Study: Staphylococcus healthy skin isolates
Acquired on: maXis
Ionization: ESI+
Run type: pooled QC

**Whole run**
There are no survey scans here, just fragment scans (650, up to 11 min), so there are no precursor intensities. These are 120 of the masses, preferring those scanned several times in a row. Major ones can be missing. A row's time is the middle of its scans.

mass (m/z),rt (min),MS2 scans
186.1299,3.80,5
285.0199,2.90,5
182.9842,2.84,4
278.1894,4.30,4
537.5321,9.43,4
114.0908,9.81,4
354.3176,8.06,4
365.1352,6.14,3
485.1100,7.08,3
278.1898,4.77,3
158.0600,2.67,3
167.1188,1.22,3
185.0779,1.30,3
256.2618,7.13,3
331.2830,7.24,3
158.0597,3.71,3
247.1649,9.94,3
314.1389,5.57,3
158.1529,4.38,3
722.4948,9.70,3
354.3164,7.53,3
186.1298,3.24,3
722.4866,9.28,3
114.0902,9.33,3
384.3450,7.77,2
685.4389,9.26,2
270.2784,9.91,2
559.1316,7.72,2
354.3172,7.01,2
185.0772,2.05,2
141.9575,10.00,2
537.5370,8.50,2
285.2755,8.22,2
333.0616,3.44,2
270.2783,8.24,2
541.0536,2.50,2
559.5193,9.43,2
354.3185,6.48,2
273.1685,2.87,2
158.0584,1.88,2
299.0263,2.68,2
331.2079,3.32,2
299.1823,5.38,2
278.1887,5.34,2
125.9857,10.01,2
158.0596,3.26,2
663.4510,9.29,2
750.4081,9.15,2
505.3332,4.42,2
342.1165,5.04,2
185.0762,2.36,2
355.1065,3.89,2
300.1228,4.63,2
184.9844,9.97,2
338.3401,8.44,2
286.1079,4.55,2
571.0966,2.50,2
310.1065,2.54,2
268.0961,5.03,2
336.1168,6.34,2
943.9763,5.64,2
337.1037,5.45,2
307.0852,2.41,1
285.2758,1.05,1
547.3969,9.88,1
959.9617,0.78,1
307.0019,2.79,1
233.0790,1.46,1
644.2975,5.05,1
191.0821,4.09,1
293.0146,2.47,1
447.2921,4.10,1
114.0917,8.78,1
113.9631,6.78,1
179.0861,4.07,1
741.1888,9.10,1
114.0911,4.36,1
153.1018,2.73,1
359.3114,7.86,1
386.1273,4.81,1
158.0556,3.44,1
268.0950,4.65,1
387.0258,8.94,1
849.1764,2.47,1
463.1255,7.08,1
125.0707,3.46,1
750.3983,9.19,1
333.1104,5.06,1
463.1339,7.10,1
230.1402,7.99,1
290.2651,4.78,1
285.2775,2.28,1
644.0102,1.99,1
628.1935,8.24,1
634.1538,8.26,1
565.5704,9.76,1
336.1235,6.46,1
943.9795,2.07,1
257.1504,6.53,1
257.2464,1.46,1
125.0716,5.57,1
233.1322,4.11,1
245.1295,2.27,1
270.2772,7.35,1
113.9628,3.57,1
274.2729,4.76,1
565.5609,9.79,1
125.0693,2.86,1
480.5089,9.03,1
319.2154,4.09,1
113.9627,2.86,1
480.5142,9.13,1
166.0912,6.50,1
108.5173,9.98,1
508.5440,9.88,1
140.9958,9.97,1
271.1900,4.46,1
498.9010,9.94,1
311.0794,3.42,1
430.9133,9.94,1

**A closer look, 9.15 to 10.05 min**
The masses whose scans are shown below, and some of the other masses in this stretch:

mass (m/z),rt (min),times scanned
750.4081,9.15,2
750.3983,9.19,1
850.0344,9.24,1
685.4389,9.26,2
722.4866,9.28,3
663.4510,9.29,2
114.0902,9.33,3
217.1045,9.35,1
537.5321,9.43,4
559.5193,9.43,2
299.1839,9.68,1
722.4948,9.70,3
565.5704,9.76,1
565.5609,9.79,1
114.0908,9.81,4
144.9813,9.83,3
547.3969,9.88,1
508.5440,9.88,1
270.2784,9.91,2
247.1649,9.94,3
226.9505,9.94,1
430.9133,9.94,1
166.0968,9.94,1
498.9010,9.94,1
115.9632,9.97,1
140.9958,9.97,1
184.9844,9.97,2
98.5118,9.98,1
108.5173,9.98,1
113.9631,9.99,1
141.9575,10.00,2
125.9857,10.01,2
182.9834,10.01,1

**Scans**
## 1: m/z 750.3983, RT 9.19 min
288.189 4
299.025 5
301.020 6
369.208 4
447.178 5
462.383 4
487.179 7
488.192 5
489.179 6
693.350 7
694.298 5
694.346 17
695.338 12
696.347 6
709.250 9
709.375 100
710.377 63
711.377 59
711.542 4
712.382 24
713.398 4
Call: Ranked ion formulas (unconfirmed): C46H56NO8+ 0.10.

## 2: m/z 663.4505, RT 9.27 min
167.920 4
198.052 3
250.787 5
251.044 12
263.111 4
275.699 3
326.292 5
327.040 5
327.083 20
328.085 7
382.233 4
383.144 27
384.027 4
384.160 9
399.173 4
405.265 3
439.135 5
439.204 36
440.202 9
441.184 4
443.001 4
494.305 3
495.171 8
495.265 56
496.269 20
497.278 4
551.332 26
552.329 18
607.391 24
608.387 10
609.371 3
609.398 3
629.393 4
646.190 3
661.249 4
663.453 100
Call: C42H63O4P, [M+H]+: Tris(2,4-di-tert-butylphenyl)phosphate or an isomer (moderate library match). CC(C)(C)c1ccc(OP(=O)(Oc2ccc(C(C)(C)C)cc2C(C)(C)C)Oc2ccc(C(C)(C)C)cc2C(C)(C)C)c(C(C)(C)C)c1. (Organic acids and derivatives / Organic phosphoric acids and derivatives).
Peaks:
  383.144: C22H24O4P+
  439.204: C26H32O4P+
  495.265: C30H40O4P+
  497.278: C30H42O4P+
  551.332: C34H48O4P+
  607.391: C38H56O4P+
  663.453: precursor

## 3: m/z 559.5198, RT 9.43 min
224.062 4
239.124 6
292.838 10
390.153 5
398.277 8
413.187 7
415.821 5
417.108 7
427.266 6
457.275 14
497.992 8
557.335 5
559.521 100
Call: Composition C34H68N2NaO2+; not identified further. Another ion of the same compound would help confirm this.

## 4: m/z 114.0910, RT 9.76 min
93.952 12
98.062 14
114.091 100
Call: Ion formula probably C6H12NO+. Another ion of the same compound would help confirm this.

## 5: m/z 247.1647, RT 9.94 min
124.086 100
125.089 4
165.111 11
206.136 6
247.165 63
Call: Ion formula probably C12H19N6+. (p = 0.74).
Peaks:
  124.086: C6H10N3+
  165.111: C8H13N4+
  247.165: precursor

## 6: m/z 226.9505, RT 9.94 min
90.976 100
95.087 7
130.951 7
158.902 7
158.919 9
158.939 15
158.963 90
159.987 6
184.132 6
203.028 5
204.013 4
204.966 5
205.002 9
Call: Likely salt cluster ion. (p = 0.80)

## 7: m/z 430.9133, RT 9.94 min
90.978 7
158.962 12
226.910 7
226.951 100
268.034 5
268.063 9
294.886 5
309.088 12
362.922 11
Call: Likely salt cluster ion. (p = 0.80)

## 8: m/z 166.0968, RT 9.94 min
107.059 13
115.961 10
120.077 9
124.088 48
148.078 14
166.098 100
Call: Likely formula C8H11N3O ([M+H]+, ion C8H12N3O+).

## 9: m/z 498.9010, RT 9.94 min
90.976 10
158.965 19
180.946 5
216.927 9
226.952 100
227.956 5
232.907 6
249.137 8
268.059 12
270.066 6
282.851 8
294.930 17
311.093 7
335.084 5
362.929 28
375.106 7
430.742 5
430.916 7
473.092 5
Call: Likely salt cluster ion. (p = 0.80)

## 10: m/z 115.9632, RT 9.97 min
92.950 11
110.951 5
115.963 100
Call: Likely inorganic or metal-containing ion. A better scan would help confirm this. (p = 0.78)

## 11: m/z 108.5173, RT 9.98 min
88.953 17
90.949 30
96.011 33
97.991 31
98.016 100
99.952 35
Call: Likely inorganic or metal-containing ion. A better scan would help confirm this. (p = 0.78)

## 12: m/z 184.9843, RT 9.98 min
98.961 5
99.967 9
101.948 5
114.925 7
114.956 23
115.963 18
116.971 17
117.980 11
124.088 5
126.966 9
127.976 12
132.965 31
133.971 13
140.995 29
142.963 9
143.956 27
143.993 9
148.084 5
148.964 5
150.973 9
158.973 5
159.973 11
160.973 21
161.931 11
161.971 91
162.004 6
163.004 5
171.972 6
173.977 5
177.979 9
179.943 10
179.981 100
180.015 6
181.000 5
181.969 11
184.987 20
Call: Likely inorganic or metal-containing ion. (p = 0.80)

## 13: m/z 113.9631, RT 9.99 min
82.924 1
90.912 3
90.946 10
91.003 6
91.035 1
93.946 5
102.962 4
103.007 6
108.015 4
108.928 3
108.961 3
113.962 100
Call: Likely inorganic or metal-containing ion. A better scan would help confirm this. (p = 0.69)

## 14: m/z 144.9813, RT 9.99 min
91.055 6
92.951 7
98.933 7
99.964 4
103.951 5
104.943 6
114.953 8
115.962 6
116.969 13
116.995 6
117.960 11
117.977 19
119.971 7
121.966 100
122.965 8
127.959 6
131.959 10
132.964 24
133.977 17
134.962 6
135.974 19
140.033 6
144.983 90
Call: Ion formula probably C5H2N2NaS+. A better scan would help confirm this. Much of the strong signal is not assigned to this ion.

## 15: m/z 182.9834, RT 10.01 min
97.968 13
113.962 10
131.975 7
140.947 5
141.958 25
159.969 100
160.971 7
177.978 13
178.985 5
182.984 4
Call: Likely inorganic or metal-containing ion. (p = 0.80)

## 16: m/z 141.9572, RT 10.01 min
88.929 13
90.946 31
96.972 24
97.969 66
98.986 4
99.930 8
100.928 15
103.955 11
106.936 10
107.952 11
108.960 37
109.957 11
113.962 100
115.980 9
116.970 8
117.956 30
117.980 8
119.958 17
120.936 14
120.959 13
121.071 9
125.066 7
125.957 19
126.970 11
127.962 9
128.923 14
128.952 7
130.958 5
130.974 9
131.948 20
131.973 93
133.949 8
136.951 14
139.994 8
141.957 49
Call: Likely inorganic or metal-containing ion. A better scan would help confirm this. (p = 0.78)

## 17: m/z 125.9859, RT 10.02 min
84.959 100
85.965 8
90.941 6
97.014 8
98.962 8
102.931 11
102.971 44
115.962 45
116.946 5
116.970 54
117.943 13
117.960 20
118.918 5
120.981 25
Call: Likely inorganic or metal-containing ion. (p = 0.80)

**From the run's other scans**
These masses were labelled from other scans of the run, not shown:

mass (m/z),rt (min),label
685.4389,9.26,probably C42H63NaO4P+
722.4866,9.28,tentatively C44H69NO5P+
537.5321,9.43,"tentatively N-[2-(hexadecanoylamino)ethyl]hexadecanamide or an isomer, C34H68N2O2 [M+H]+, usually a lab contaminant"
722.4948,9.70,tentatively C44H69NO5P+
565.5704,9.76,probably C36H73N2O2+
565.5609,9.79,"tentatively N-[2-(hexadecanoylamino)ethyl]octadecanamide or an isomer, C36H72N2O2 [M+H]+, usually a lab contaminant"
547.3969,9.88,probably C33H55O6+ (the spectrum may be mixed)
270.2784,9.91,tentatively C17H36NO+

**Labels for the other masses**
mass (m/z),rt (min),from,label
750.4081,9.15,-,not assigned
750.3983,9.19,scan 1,not assigned
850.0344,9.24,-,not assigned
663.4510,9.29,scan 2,"tentatively Tris(2,4-di-tert-butylphenyl)phosphate or an isomer, C42H63O4P [M+H]+, usually a lab contaminant"
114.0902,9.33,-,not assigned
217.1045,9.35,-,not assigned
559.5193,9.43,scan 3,probably C34H68N2NaO2+
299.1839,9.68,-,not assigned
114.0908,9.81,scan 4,tentatively C6H12NO+
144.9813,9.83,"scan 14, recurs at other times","tentatively C5H2N2NaS+ (the spectrum may be mixed) (perhaps background, or a peak's tail)"
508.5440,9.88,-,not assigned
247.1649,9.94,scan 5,tentatively C12H19N6+
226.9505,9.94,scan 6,probably a salt cluster ion
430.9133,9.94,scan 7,probably a salt cluster ion
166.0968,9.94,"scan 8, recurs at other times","probably C8H11N3O [M+H]+ (perhaps background, or a peak's tail)"
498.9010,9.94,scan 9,probably a salt cluster ion
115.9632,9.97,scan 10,probably an inorganic or metal-containing ion
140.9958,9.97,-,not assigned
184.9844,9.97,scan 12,probably an inorganic or metal-containing ion
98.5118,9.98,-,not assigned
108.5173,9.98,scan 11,probably an inorganic or metal-containing ion
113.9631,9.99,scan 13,probably an inorganic or metal-containing ion
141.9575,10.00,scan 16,probably an inorganic or metal-containing ion
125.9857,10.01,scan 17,probably an inorganic or metal-containing ion
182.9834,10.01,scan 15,probably an inorganic or metal-containing ion